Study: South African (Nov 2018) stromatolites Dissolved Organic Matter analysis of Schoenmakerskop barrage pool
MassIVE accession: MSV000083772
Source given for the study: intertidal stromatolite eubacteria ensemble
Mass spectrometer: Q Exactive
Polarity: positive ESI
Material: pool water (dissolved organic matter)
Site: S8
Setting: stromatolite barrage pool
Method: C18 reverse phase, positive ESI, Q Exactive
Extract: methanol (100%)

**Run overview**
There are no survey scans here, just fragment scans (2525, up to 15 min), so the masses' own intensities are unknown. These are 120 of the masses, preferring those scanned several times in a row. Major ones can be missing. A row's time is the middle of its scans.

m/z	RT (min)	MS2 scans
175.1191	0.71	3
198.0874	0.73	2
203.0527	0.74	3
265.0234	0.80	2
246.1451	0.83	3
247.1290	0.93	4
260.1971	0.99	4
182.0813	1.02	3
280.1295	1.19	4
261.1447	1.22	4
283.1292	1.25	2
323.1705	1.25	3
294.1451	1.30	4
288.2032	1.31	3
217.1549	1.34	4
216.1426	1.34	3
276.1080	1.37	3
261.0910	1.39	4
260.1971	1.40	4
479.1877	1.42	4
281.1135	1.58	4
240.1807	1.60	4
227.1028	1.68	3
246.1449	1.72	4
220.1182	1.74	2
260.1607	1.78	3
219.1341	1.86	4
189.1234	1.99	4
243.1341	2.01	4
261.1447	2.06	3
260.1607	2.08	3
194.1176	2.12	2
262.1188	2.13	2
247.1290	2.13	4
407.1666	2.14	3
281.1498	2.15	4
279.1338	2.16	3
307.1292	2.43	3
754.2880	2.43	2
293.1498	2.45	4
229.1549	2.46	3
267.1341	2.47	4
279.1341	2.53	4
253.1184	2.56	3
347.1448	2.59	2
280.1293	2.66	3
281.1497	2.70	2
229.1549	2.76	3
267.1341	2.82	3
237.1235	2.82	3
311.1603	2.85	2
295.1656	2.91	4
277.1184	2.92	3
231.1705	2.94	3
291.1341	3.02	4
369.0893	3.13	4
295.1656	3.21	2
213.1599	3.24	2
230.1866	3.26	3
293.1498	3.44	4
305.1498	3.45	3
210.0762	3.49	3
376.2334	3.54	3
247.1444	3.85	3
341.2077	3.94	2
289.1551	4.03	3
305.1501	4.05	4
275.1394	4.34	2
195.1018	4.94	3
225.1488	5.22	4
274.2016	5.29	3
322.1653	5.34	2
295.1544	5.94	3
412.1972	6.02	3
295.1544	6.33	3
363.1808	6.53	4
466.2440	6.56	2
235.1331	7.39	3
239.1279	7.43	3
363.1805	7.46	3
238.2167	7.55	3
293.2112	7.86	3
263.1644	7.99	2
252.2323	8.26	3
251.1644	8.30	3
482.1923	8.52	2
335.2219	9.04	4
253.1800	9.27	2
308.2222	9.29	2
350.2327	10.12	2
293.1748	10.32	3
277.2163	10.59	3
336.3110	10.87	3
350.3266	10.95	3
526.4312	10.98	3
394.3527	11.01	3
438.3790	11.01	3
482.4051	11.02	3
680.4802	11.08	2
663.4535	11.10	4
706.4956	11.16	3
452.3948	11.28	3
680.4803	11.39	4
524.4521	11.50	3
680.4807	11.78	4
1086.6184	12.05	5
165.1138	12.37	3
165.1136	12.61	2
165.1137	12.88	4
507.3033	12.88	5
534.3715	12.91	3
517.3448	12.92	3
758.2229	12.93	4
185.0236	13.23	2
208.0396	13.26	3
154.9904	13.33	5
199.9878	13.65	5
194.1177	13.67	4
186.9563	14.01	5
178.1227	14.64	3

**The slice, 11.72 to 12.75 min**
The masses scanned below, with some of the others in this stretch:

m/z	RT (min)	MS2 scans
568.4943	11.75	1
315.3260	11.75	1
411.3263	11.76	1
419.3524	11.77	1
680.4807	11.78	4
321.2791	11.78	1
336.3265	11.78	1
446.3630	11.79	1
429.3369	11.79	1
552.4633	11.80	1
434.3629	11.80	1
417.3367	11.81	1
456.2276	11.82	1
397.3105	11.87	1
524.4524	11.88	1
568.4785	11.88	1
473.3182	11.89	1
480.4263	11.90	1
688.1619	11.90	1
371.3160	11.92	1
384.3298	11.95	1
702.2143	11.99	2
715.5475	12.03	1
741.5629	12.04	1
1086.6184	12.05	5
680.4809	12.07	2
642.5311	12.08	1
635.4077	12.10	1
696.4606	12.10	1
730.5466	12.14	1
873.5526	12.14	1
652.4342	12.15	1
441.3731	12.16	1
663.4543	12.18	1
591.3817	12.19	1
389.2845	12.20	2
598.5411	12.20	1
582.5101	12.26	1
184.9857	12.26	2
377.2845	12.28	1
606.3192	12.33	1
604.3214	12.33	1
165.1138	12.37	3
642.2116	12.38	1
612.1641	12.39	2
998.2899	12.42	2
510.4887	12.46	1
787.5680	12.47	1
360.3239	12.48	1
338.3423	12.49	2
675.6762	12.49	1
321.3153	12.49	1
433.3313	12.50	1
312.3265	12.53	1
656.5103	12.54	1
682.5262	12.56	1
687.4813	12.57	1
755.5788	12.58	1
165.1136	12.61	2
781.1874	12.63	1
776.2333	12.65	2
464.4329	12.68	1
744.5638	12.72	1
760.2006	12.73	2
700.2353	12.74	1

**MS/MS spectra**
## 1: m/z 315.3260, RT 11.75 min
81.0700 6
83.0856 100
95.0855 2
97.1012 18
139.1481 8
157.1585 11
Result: C20H43O2+; most likely C20H42O2 as [M+H]+. No structure assigned.
Peak assignments:
157.1585 = C10H21O+ (loss of C10H22O)
139.1481 = C10H19+
97.1012 = C7H13+
83.0856 = C6H11+
81.0700 = C6H9+

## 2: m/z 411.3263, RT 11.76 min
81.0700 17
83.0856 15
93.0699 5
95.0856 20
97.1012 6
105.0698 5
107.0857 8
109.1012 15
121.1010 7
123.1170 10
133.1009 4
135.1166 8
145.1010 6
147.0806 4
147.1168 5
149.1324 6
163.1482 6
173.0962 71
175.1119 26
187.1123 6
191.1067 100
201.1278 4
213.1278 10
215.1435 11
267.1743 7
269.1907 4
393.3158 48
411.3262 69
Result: Ion formula C28H43O2+; adduct and structure open. Class: Steroids and steroid derivatives.
Peak assignments:
411.3262 = C28H43O2+ precursor
393.3158 = C28H41O+ (loss of H2O)
269.1907 = C19H25O+ (loss of C9H18O)
267.1743 = C19H23O+ (loss of C9H20O)
215.1435 = C15H19O+ (loss of C13H24O)
213.1278 = C15H17O+ (loss of C13H26O)
201.1278 = C14H17O+
191.1067 = C12H15O2+
187.1123 = C13H15O+
175.1119 = C12H15O+
173.0962 = C12H13O+
163.1482 = C12H19+
149.1324 = C11H17+
147.1168 = C11H15+
147.0806 = C10H11O+
145.1010 = C11H13+
135.1166 = C10H15+
123.1170 = C9H15+
109.1012 = C8H13+
107.0857 = C8H11+
105.0698 = C8H9+
97.1012 = C7H13+
95.0856 = C7H11+
93.0699 = C7H9+
83.0856 = C6H11+
81.0700 = C6H9+

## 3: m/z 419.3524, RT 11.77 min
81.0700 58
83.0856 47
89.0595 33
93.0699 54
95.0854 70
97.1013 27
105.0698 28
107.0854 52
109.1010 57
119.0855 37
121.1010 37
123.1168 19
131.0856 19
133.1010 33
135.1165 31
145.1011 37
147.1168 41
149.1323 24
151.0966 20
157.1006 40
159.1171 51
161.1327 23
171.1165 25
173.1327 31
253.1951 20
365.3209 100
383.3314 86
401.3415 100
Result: C27H47O3+; most likely C27H46O3 as [M+H]+. No structure assigned. Class: Steroids and steroid derivatives.
Peak assignments:
401.3415 = C27H45O2+ (loss of H2O)
383.3314 = C27H43O+ (loss of 2 H2O)
365.3209 = C27H41+ (loss of 3 H2O)
173.1327 = C13H17+
171.1165 = C13H15+
161.1327 = C12H17+
159.1171 = C12H15+
157.1006 = C12H13+
149.1323 = C11H17+
147.1168 = C11H15+
145.1011 = C11H13+
135.1165 = C10H15+
131.0856 = C10H11+
123.1168 = C9H15+
119.0855 = C9H11+
109.1010 = C8H13+
107.0854 = C8H11+
105.0698 = C8H9+
97.1013 = C7H13+
95.0854 = C7H11+
93.0699 = C7H9+
83.0856 = C6H11+
81.0700 = C6H9+

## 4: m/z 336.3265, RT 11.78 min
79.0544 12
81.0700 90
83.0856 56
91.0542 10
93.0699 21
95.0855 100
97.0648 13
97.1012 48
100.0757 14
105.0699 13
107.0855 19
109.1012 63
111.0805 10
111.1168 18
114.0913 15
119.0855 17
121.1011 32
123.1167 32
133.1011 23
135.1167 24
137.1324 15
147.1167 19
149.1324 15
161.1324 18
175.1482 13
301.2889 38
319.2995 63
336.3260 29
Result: C22H42NO+; most likely C22H41NO as [M+H]+. No structure assigned.
Peak assignments:
336.3260 = C22H42NO+ precursor
319.2995 = C22H39O+ (loss of NH3)
301.2889 = C22H37+ (loss of H2O + NH3)
175.1482 = C13H19+
161.1324 = C12H17+
149.1324 = C11H17+ (loss of C11H25NO)
147.1167 = C11H15+
137.1324 = C10H17+ (loss of C12H25NO)
135.1167 = C10H15+
123.1167 = C9H15+
119.0855 = C9H11+
114.0913 = C6H12NO+
111.1168 = C8H15+
111.0805 = C7H11O+
109.1012 = C8H13+
107.0855 = C8H11+
105.0699 = C8H9+
100.0757 = C5H10NO+
97.1012 = C7H13+
97.0648 = C6H9O+
95.0855 = C7H11+
93.0699 = C7H9+
91.0542 = C7H7+
83.0856 = C6H11+
81.0700 = C6H9+
79.0544 = C6H7+

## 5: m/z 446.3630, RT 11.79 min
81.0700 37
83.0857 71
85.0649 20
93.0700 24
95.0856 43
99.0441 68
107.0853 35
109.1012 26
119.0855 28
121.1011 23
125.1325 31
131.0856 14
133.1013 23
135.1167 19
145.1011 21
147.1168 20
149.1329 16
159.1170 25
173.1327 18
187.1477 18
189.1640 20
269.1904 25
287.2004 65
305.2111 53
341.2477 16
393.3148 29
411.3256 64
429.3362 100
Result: Ion formula C28H48NO3+; adduct and structure open.
Peak assignments:
429.3362 = C28H45O3+ (loss of NH3)
411.3256 = C28H43O2+ (loss of H2O + NH3)
393.3148 = C28H41O+ (loss of 2 H2O + NH3)
305.2111 = C19H29O3+ (loss of C9H19N)
287.2004 = C19H27O2+ (loss of C9H21NO)
189.1640 = C14H21+
187.1477 = C14H19+
173.1327 = C13H17+
159.1170 = C12H15+
149.1329 = C11H17+
147.1168 = C11H15+
145.1011 = C11H13+
135.1167 = C10H15+
131.0856 = C10H11+
125.1325 = C9H17+
119.0855 = C9H11+
109.1012 = C8H13+
107.0853 = C8H11+
99.0441 = C5H7O2+
95.0856 = C7H11+
93.0700 = C7H9+
85.0649 = C5H9O+
83.0857 = C6H11+
81.0700 = C6H9+

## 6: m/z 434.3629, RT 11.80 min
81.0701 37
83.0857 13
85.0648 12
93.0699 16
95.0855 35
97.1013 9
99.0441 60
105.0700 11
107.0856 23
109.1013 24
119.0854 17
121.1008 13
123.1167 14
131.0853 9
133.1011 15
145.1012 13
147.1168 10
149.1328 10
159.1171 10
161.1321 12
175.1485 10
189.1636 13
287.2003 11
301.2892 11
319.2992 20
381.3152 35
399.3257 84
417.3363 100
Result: Ion formula C27H48NO3+; adduct and structure open.
Peak assignments:
417.3363 = C27H45O3+ (loss of NH3)
399.3257 = C27H43O2+ (loss of H2O + NH3)
381.3152 = C27H41O+ (loss of 2 H2O + NH3)
319.2992 = C22H39O+ (loss of C5H9NO2)
301.2892 = C22H37+ (loss of C5H11NO3)
189.1636 = C14H21+
175.1485 = C13H19+
161.1321 = C12H17+
159.1171 = C12H15+
149.1328 = C11H17+
147.1168 = C11H15+
145.1012 = C11H13+
131.0853 = C10H11+
123.1167 = C9H15+
119.0854 = C9H11+
109.1013 = C8H13+
107.0856 = C8H11+
105.0700 = C8H9+
99.0441 = C5H7O2+
97.1013 = C7H13+
95.0855 = C7H11+
93.0699 = C7H9+
85.0648 = C5H9O+
83.0857 = C6H11+
81.0701 = C6H9+

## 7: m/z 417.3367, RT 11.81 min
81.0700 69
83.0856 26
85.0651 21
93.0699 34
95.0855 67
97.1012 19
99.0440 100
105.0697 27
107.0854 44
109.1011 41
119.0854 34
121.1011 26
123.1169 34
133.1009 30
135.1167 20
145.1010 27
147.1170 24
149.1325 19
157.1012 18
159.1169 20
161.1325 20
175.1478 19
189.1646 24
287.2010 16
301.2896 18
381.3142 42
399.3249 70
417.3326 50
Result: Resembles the [M+H-H2O]+ spectrum of Panaxatriol (CC1(C)CCCC(C)(C2CCC3(C)C2C(O)CC2C4(C)CCC(O)C(C)(C)C4C(O)CC23C)O1, m/z 459.3833); the precursor differs by -C3H6. That gives C27H45O3+. Treat the relationship as a lead only.
Peak assignments:
417.3326 = C27H45O3+ precursor
399.3249 = C27H43O2+ (loss of H2O)
381.3142 = C27H41O+ (loss of 2 H2O)
189.1646 = C14H21+
175.1478 = C13H19+
161.1325 = C12H17+
159.1169 = C12H15+
157.1012 = C12H13+
149.1325 = C11H17+
147.1170 = C11H15+
145.1010 = C11H13+
135.1167 = C10H15+
123.1169 = C9H15+
119.0854 = C9H11+
109.1011 = C8H13+
107.0854 = C8H11+
105.0697 = C8H9+
95.0855 = C7H11+
93.0699 = C7H9+
85.0651 = C5H9O+
83.0856 = C6H11+
81.0700 = C6H9+

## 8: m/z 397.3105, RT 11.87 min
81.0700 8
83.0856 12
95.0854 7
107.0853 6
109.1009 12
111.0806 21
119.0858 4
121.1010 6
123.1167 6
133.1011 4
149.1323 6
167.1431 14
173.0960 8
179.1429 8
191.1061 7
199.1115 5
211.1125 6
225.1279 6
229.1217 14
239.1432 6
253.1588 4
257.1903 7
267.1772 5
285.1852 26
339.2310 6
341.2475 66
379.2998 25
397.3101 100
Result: Best ion formula, uncertain: C27H41O2+.
Peak assignments:
397.3101 = C27H41O2+ precursor
379.2998 = C27H39O+ (loss of H2O)
341.2475 = C23H33O2+ (loss of C4H8)
339.2310 = C23H31O2+ (loss of C4H10)
285.1852 = C19H25O2+ (loss of C8H16)
257.1903 = C18H25O+ (loss of C9H16O)
253.1588 = C18H21O+ (loss of C9H20O)
239.1432 = C17H19O+ (loss of C10H22O)
229.1217 = C15H17O2+ (loss of C12H24)
225.1279 = C16H17O+ (loss of C11H24O)
211.1125 = C15H15O+ (loss of C12H26O)
199.1115 = C14H15O+ (loss of C13H26O)
191.1061 = C12H15O2+
179.1429 = C12H19O+
173.0960 = C12H13O+
167.1431 = C11H19O+
149.1323 = C11H17+
123.1167 = C9H15+
119.0858 = C9H11+
111.0806 = C7H11O+
109.1009 = C8H13+
107.0853 = C8H11+
95.0854 = C7H11+
83.0856 = C6H11+
81.0700 = C6H9+

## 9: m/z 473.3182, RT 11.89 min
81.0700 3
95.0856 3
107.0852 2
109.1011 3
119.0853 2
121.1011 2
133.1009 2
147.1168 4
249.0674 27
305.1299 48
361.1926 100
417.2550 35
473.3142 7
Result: C29H46O3P+; most likely C29H45O3P as [M+H]+. No structure assigned. Class: Benzene and substituted derivatives.
Peak assignments:
473.3142 = C29H46O3P+ precursor
417.2550 = C25H38O3P+ (loss of C4H8)
361.1926 = C21H30O3P+ (loss of C8H16)
305.1299 = C17H22O3P+ (loss of C12H24)
249.0674 = C13H14O3P+
Chance of each structure for C29H45O3P [M+H]+:
CC(C)(C)c1ccc(OP(C)(=O)Oc2ccc(C(C)(C)C)cc2C(C)(C)C)c(C(C)(C)C)c1 (0.25)
bis(2,4-ditert-butylphenyl) methyl phosphite, COP(Oc1ccc(C(C)(C)C)cc1C(C)(C)C)Oc1ccc(C(C)(C)C)cc1C(C)(C)C (0.14)
Cc1cc(C(C)(C)C)c(OP(O)Oc2ccc(C(C)(C)C)cc2C(C)(C)C)c(C(C)(C)C)c1 (0.11)
something else (0.50)

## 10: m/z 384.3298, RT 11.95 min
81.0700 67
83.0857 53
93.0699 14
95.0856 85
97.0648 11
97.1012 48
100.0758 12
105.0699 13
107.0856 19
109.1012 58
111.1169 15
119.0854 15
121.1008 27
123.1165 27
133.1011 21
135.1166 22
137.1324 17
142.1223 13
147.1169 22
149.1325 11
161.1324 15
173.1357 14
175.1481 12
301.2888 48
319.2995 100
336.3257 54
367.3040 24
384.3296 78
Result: C23H46NOS+; most likely C23H45NOS as [M+H]+. No structure assigned.
Peak assignments:
384.3296 = C23H46NOS+ precursor
367.3040 = C23H43OS+ (loss of NH3)
336.3257 = C22H42NO+ (loss of CH4S)
319.2995 = C22H39O+
301.2888 = C22H37+
175.1481 = C13H19+
173.1357 = C10H21S+
161.1324 = C12H17+
149.1325 = C11H17+
147.1169 = C11H15+
142.1223 = C8H16NO+
137.1324 = C10H17+
135.1166 = C10H15+
123.1165 = C9H15+
119.0854 = C9H11+
111.1169 = C8H15+
109.1012 = C8H13+
107.0856 = C8H11+
105.0699 = C8H9+
100.0758 = C5H10NO+
97.1012 = C7H13+
97.0648 = C6H9O+
95.0856 = C7H11+
93.0699 = C7H9+
83.0857 = C6H11+
81.0700 = C6H9+

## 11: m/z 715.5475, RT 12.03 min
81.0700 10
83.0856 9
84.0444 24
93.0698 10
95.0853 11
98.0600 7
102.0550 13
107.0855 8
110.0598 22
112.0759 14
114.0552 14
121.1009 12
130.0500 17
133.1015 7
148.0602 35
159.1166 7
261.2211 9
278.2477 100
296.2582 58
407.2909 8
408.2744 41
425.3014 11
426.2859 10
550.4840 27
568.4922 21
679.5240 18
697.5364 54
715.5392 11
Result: Best ion formula, uncertain: C39H75N2O9+. This ion alone may not settle the call.
Peak assignments:
715.5392 = C39H75N2O9+ precursor
697.5364 = C39H73N2O8+ (loss of H2O)
679.5240 = C39H71N2O7+ (loss of 2 H2O)
568.4922 = C34H66NO5+ (loss of C5H9NO4)
550.4840 = C34H64NO4+ (loss of C5H11NO5)
426.2859 = C23H40NO6+
425.3014 = C23H41N2O5+
296.2582 = C18H34NO2+
278.2477 = C18H32NO+
261.2211 = C18H29O+
159.1166 = C12H15+
148.0602 = C5H10NO4+
130.0500 = C5H8NO3+
114.0552 = C5H8NO2+
112.0759 = C6H10NO+
110.0598 = C6H8NO+
107.0855 = C8H11+
102.0550 = C4H8NO2+
98.0600 = C5H8NO+
95.0853 = C7H11+
93.0698 = C7H9+
84.0444 = C4H6NO+
83.0856 = C6H11+
81.0700 = C6H9+

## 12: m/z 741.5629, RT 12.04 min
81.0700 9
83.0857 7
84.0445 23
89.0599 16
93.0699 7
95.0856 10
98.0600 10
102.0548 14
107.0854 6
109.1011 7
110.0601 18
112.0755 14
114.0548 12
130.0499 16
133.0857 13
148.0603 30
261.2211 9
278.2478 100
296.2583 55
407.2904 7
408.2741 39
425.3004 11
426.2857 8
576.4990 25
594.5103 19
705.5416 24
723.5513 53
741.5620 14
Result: Best ion formula, uncertain: C41H77N2O9+.
Peak assignments:
741.5620 = C41H77N2O9+ precursor
723.5513 = C41H75N2O8+ (loss of H2O)
705.5416 = C41H73N2O7+ (loss of 2 H2O)
594.5103 = C36H68NO5+ (loss of C5H9NO4)
576.4990 = C36H66NO4+ (loss of C5H11NO5)
426.2857 = C23H40NO6+
425.3004 = C23H41N2O5+
408.2741 = C23H38NO5+
407.2904 = C23H39N2O4+
296.2583 = C18H34NO2+
278.2478 = C18H32NO+
261.2211 = C18H29O+
148.0603 = C5H10NO4+
130.0499 = C5H8NO3+
114.0548 = C5H8NO2+
112.0755 = C6H10NO+
110.0601 = C6H8NO+
109.1011 = C8H13+
107.0854 = C8H11+
102.0548 = C4H8NO2+
98.0600 = C5H8NO+
95.0856 = C7H11+
93.0699 = C7H9+
84.0445 = C4H6NO+
83.0857 = C6H11+
81.0700 = C6H9+

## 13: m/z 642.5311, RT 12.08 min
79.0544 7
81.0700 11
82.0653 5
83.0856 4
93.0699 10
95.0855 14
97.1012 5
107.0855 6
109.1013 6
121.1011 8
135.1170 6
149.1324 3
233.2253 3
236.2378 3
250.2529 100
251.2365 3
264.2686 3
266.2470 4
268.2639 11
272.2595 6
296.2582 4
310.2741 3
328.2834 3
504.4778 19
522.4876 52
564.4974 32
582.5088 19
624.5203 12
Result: C37H72NO7+; most likely C37H71NO7 as [M+H]+. No structure assigned.
Peak assignments:
624.5203 = C37H70NO6+ (loss of H2O)
582.5088 = C35H68NO5+ (loss of C2H4O2)
564.4974 = C35H66NO4+ (loss of C2H6O3)
522.4876 = C33H64NO3+ (loss of C4H8O4)
504.4778 = C33H62NO2+ (loss of C4H10O5)
268.2639 = C17H34NO+
250.2529 = C17H32N+
135.1170 = C10H15+
109.1013 = C8H13+
107.0855 = C8H11+
97.1012 = C7H13+
95.0855 = C7H11+
93.0699 = C7H9+
83.0856 = C6H11+
82.0653 = C5H8N+
81.0700 = C6H9+
79.0544 = C6H7+

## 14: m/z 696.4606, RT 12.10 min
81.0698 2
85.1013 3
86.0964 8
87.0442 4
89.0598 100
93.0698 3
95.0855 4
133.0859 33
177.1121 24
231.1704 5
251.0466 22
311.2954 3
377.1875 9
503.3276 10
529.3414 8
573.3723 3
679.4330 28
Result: Neutral losses: NH3 to 679.4330. Fragments with one fitting formula: 89.0598 C4H9O2+, 86.0964 C5H12N+.

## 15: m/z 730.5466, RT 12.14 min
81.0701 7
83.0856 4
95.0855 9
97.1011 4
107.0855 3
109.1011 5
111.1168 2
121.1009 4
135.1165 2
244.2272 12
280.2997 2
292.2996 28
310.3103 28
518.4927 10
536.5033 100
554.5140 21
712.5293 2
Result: C40H76NO10+; most likely C40H75NO10 as [M+H]+. No structure assigned. Class: Sphingolipids.
Peak assignments:
554.5140 = C34H68NO4+ (loss of C6H8O6)
536.5033 = C34H66NO3+ (loss of C6H10O7)
518.4927 = C34H64NO2+
310.3103 = C20H40NO+
292.2996 = C20H38N+
244.2272 = C14H30NO2+
109.1011 = C8H13+
97.1011 = C7H13+
95.0855 = C7H11+
81.0701 = C6H9+
Chance of each structure for C40H75NO10 [M+H]+:
CCCCCCC=CCCCCCCCCCC(O)C(COC1OC(C(=O)O)C(O)C(O)C1O)NC(=O)C(O)CCCCCCCCCCCC (0.45)
something else (0.55)

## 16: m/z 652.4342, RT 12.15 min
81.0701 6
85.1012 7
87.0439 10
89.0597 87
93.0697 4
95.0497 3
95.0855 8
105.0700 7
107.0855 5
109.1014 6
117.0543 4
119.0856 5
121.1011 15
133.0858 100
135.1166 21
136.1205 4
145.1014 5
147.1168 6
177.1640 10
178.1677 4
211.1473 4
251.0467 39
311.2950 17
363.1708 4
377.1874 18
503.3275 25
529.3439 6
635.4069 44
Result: Neutral losses: NH3 to 635.4069. Fragments with one fitting formula: 147.1168 C11H15+, 135.1166 C10H15+, 119.0856 C9H11+, 109.1014 C8H13+, 105.0700 C8H9+, 95.0855 C7H11+, 89.0597 C4H9O2+, 87.0439 C4H7O2+, 85.1012 C6H13+, 81.0701 C6H9+.

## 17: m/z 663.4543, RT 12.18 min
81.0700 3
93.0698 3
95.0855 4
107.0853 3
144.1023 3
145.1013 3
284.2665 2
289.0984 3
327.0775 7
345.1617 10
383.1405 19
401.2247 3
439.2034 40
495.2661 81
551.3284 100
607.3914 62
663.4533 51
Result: [M+H]+ of Tris(2,4-di-tert-butylphenyl)phosphate (C42H63O4P); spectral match. CC(C)(C)c1ccc(OP(=O)(Oc2ccc(C(C)(C)C)cc2C(C)(C)C)Oc2ccc(C(C)(C)C)cc2C(C)(C)C)c(C(C)(C)C)c1. Compound class: Organic acids and derivatives > Organic phosphoric acids and derivatives.
Peak assignments:
663.4533 = C42H64O4P+ precursor
607.3914 = C38H56O4P+ (loss of C4H8)
551.3284 = C34H48O4P+ (loss of C8H16)
495.2661 = C30H40O4P+ (loss of C12H24)
439.2034 = C26H32O4P+
383.1405 = C22H24O4P+

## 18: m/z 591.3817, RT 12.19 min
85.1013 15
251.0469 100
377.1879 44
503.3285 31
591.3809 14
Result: Candidate ion formulas, none certain: C34H56O6P+, score 0.69. Top candidate: [M+H]+ of C34H55O6P. Assuming C34H56O6P+: peaks explained: 503.3285 C30H48O4P+, 377.1879 C21H30O4P+, 251.0469 C12H12O4P+, 85.1013 C6H13+.

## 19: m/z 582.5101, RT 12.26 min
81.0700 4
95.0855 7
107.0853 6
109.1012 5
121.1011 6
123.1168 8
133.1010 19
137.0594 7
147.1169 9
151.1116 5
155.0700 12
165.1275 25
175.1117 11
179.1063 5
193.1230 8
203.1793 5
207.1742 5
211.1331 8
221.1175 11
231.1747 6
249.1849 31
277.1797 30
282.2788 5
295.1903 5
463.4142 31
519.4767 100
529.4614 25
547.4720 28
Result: C35H68NO5+; most likely C35H64O5 as [M+NH4]+. No structure assigned.
Peak assignments:
547.4720 = C35H63O4+ (loss of H2O + NH3)
529.4614 = C35H61O3+ (loss of 2 H2O + NH3)
519.4767 = C34H63O3+ (loss of CH5NO2)
463.4142 = C30H55O3+ (loss of C5H13NO2)
295.1903 = C17H27O4+
282.2788 = C18H36NO+
277.1797 = C17H25O3+
249.1849 = C16H25O2+
231.1747 = C16H23O+
221.1175 = C13H17O3+
211.1331 = C12H19O3+
207.1742 = C14H23O+
203.1793 = C15H23+
193.1230 = C12H17O2+
179.1063 = C11H15O2+
175.1117 = C12H15O+
165.1275 = C11H17O+
155.0700 = C8H11O3+
151.1116 = C10H15O+
147.1169 = C11H15+
137.0594 = C8H9O2+
123.1168 = C9H15+
109.1012 = C8H13+
107.0853 = C8H11+
95.0855 = C7H11+
81.0700 = C6H9+

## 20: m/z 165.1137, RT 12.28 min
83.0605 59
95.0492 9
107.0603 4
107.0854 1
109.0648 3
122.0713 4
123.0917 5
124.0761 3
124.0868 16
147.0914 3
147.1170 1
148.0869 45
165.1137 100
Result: Ion formula C8H13N4+; adduct and structure open.
Peak assignments:
165.1137 = C8H13N4+ precursor
148.0869 = C8H10N3+ (loss of NH3)
124.0868 = C6H10N3+ (loss of C2H3N)
123.0917 = C7H11N2+ (loss of CH2N2)
122.0713 = C6H8N3+ (loss of C2H5N)
107.0603 = C6H7N2+ (loss of C2H6N2)
83.0605 = C4H7N2+ (loss of C4H6N2)

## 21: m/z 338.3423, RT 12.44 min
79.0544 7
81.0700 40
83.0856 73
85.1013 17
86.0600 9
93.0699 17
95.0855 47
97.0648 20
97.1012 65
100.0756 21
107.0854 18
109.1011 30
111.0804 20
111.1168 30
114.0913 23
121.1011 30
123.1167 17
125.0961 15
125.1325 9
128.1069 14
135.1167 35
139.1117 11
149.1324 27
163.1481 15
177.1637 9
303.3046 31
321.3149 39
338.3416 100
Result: Ion formula C22H44NO+; adduct and structure open. Class: Fatty Acyls. Possibly formed in the source.
Peak assignments:
338.3416 = C22H44NO+ precursor
321.3149 = C22H41O+ (loss of NH3)
303.3046 = C22H39+ (loss of H2O + NH3)
177.1637 = C13H21+
163.1481 = C12H19+
149.1324 = C11H17+
139.1117 = C9H15O+ (loss of C13H29N)
135.1167 = C10H15+
128.1069 = C7H14NO+
125.1325 = C9H17+
125.0961 = C8H13O+
123.1167 = C9H15+
114.0913 = C6H12NO+
111.1168 = C8H15+
111.0804 = C7H11O+
109.1011 = C8H13+
107.0854 = C8H11+
100.0756 = C5H10NO+
97.1012 = C7H13+
97.0648 = C6H9O+
95.0855 = C7H11+
93.0699 = C7H9+
86.0600 = C4H8NO+
85.1013 = C6H13+
83.0856 = C6H11+
81.0700 = C6H9+
79.0544 = C6H7+

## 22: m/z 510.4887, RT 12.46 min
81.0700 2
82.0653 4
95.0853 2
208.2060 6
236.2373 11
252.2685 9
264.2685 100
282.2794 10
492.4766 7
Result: Fragments are those of a ceramide. Mass fits Cer 18:1;O2/14:0, C32H63NO3, as [M+H]+.
Peak assignments:
492.4766 = C32H62NO2+ (loss of H2O)
282.2794 = C18H36NO+
264.2685 = C18H34N+
252.2685 = C17H34N+
236.2373 = C16H30N+
208.2060 = C14H26N+
82.0653 = C5H8N+

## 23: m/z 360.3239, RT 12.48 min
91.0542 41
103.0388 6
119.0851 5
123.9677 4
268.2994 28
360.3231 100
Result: A weak lead: FA 22:1 amide, C22H43NO, [M+Na]+. This ion alone may not settle the call.
Peak assignments:
360.3231 = C22H43NNaO+ precursor
268.2994 = C18H38N+ (loss of C4H5NaO)
119.0851 = C9H11+
91.0542 = C7H7+

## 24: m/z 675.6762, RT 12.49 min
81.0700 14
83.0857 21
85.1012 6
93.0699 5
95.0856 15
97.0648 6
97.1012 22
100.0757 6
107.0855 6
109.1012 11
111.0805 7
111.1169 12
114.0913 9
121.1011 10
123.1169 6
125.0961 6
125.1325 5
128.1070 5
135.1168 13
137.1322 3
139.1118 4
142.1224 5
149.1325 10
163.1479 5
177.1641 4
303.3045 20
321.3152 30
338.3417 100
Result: Comes out with scan 23, and together they fit one molecule, C22H43NO, as [M+Na]+ there and [2M+H]+ here. The ion is then C44H87N2O2+.
Peak assignments:
338.3417 = C22H44NO+
321.3152 = C22H41O+
303.3045 = C22H39+
163.1479 = C12H19+
149.1325 = C11H17+
142.1224 = C8H16NO+
139.1118 = C9H15O+
135.1168 = C10H15+
128.1070 = C7H14NO+
125.1325 = C9H17+
125.0961 = C8H13O+
123.1169 = C9H15+
114.0913 = C6H12NO+
111.1169 = C8H15+
111.0805 = C7H11O+
109.1012 = C8H13+
107.0855 = C8H11+
100.0757 = C5H10NO+
97.1012 = C7H13+
97.0648 = C6H9O+
95.0856 = C7H11+
93.0699 = C7H9+
85.1012 = C6H13+
83.0857 = C6H11+
81.0700 = C6H9+

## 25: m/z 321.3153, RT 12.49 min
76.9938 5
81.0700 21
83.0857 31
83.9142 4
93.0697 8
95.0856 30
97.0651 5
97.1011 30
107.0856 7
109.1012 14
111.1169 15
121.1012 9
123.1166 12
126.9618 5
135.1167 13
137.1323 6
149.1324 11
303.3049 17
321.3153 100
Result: Ion formula C22H41O+; adduct and structure open. Class: Fatty Acyls. Possibly formed in the source.
Peak assignments:
321.3153 = C22H41O+ precursor
303.3049 = C22H39+ (loss of H2O)
149.1324 = C11H17+ (loss of C11H24O)
137.1323 = C10H17+ (loss of C12H24O)
135.1167 = C10H15+ (loss of C12H26O)
123.1166 = C9H15+ (loss of C13H26O)
111.1169 = C8H15+
109.1012 = C8H13+
107.0856 = C8H11+
97.1011 = C7H13+
97.0651 = C6H9O+
95.0856 = C7H11+
93.0697 = C7H9+
83.0857 = C6H11+
81.0700 = C6H9+

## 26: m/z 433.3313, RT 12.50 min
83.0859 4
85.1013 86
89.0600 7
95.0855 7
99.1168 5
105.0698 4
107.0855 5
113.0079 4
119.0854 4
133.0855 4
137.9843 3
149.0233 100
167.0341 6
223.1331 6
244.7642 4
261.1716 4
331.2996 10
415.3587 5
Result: Ion formula C27H45O4+; adduct and structure open.
Peak assignments:
331.2996 = C23H39O+ (loss of C4H6O3)
223.1331 = C13H19O3+
167.0341 = C8H7O4+
149.0233 = C8H5O3+
119.0854 = C9H11+
107.0855 = C8H11+
105.0698 = C8H9+
99.1168 = C7H15+
95.0855 = C7H11+
85.1013 = C6H13+
83.0859 = C6H11+

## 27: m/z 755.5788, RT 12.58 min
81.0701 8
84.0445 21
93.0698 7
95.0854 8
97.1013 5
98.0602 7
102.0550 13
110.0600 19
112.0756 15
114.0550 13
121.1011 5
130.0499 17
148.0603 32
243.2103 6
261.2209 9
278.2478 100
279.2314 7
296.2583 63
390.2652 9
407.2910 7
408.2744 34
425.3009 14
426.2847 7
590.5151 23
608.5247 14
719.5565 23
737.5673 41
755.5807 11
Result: Formula C42H78N2O9 ([M+H]+), rings plus double bonds: 5. No structure assigned.
Peak assignments:
755.5807 = C42H79N2O9+ precursor
737.5673 = C42H77N2O8+ (loss of H2O)
719.5565 = C42H75N2O7+ (loss of 2 H2O)
608.5247 = C37H70NO5+ (loss of C5H9NO4)
590.5151 = C37H68NO4+ (loss of C5H11NO5)
426.2847 = C23H40NO6+
425.3009 = C23H41N2O5+
408.2744 = C23H38NO5+
407.2910 = C23H39N2O4+
296.2583 = C18H34NO2+
279.2314 = C18H31O2+
278.2478 = C18H32NO+
261.2209 = C18H29O+
243.2103 = C18H27+
148.0603 = C5H10NO4+
130.0499 = C5H8NO3+
114.0550 = C5H8NO2+
112.0756 = C6H10NO+
110.0600 = C6H8NO+
102.0550 = C4H8NO2+
98.0602 = C5H8NO+
97.1013 = C7H13+
95.0854 = C7H11+
93.0698 = C7H9+
84.0445 = C4H6NO+
81.0701 = C6H9+

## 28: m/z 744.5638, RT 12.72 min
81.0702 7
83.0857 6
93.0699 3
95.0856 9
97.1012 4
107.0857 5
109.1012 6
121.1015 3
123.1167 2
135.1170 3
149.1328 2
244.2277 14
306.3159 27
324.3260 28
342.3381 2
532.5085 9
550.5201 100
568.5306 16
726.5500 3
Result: C41H78NO10+; most likely C41H77NO10 as [M+H]+. No structure assigned. Class: Sphingolipids.
Peak assignments:
568.5306 = C35H70NO4+ (loss of C6H8O6)
550.5201 = C35H68NO3+ (loss of C6H10O7)
532.5085 = C35H66NO2+
324.3260 = C21H42NO+
306.3159 = C21H40N+
244.2277 = C14H30NO2+
109.1012 = C8H13+
107.0857 = C8H11+
97.1012 = C7H13+
95.0856 = C7H11+
83.0857 = C6H11+
81.0702 = C6H9+
Chance of each structure for C41H77NO10 [M+H]+:
CCCCCCCCCCCCC(O)C(=O)NC(COC1OC(C(=O)O)C(O)C(O)C1O)C(O)CCCCCCCCCC1CC1CCCCCC (0.50)
something else (0.50)

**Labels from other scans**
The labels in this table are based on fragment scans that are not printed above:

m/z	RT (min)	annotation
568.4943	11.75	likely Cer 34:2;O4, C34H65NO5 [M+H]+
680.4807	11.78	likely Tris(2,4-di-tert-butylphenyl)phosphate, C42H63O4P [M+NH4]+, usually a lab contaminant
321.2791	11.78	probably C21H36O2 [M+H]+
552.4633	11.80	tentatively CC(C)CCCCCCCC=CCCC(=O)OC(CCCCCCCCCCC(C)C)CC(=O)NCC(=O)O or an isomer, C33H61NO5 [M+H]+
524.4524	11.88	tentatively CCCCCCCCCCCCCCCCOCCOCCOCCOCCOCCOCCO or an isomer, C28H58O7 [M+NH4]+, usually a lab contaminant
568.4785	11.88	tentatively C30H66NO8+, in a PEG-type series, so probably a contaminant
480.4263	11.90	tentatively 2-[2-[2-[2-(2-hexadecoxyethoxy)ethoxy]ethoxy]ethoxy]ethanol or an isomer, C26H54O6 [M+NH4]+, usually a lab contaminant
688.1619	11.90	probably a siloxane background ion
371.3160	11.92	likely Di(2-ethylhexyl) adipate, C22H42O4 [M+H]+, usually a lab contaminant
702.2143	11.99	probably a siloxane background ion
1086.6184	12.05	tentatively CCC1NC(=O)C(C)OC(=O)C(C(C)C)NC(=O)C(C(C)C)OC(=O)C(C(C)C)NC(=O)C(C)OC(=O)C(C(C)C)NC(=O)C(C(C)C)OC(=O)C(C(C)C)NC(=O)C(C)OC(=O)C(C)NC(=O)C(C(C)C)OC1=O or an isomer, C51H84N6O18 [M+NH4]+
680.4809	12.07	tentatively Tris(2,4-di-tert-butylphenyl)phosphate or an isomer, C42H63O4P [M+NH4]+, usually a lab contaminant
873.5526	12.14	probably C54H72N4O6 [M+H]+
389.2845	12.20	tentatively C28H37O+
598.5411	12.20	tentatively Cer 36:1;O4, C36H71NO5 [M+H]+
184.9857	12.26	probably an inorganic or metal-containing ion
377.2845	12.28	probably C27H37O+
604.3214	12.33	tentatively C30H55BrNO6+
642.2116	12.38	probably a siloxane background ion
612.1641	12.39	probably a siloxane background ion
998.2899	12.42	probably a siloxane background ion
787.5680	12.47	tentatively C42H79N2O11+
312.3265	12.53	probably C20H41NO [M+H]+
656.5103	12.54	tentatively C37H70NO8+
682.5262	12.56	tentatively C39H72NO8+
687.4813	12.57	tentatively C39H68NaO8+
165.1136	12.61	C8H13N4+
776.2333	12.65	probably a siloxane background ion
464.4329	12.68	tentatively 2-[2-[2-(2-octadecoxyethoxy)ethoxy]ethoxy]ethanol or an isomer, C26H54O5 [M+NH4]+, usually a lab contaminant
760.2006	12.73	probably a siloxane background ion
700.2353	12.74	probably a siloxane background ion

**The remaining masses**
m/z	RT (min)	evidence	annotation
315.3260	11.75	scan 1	probably C20H42O2 [M+H]+
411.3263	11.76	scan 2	C28H43O2+
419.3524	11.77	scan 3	probably C27H46O3 [M+H]+
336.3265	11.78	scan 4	probably C22H41NO [M+H]+
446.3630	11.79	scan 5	C28H48NO3+
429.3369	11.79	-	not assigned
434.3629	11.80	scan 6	C27H48NO3+
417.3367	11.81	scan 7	C27H45O3+
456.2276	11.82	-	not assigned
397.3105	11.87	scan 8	tentatively C27H41O2+
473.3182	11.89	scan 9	probably C29H45O3P [M+H]+
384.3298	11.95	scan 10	probably C23H45NOS [M+H]+
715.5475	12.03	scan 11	tentatively C39H75N2O9+
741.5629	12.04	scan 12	tentatively C41H77N2O9+
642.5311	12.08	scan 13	probably C37H71NO7 [M+H]+
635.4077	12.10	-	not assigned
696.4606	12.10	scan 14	not assigned
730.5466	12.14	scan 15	probably C40H75NO10 [M+H]+
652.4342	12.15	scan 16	not assigned
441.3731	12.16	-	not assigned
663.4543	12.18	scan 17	putatively Tris(2,4-di-tert-butylphenyl)phosphate, C42H63O4P [M+H]+, usually a lab contaminant
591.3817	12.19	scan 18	not assigned
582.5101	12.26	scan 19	probably C35H64O5 [M+NH4]+
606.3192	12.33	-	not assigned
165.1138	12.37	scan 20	C8H13N4+
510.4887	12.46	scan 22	Cer 18:1;O2/14:0, C32H63NO3 [M+H]+
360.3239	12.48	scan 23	tentatively FA 22:1 amide, C22H43NO [M+Na]+, usually a lab contaminant
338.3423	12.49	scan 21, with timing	probably [M+H]+ of the molecule that gives 360.3239 (tentatively FA 22:1 amide), usually a lab contaminant
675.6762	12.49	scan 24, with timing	probably [2M+H]+ of the molecule that gives 360.3239 (tentatively FA 22:1 amide), usually a lab contaminant
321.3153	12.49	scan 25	C22H41O+
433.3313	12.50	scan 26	C27H45O4+
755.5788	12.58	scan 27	probably C42H78N2O9 [M+H]+
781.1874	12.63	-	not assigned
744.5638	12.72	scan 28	probably C41H77NO10 [M+H]+

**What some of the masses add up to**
- At 12.48 min, 3 masses probably come from one molecule, tentatively FA 22:1 amide (C22H43NO), usually a lab contaminant: 360.3239 [M+Na]+, 338.3423 [M+H]+ and 675.6762 [2M+H]+.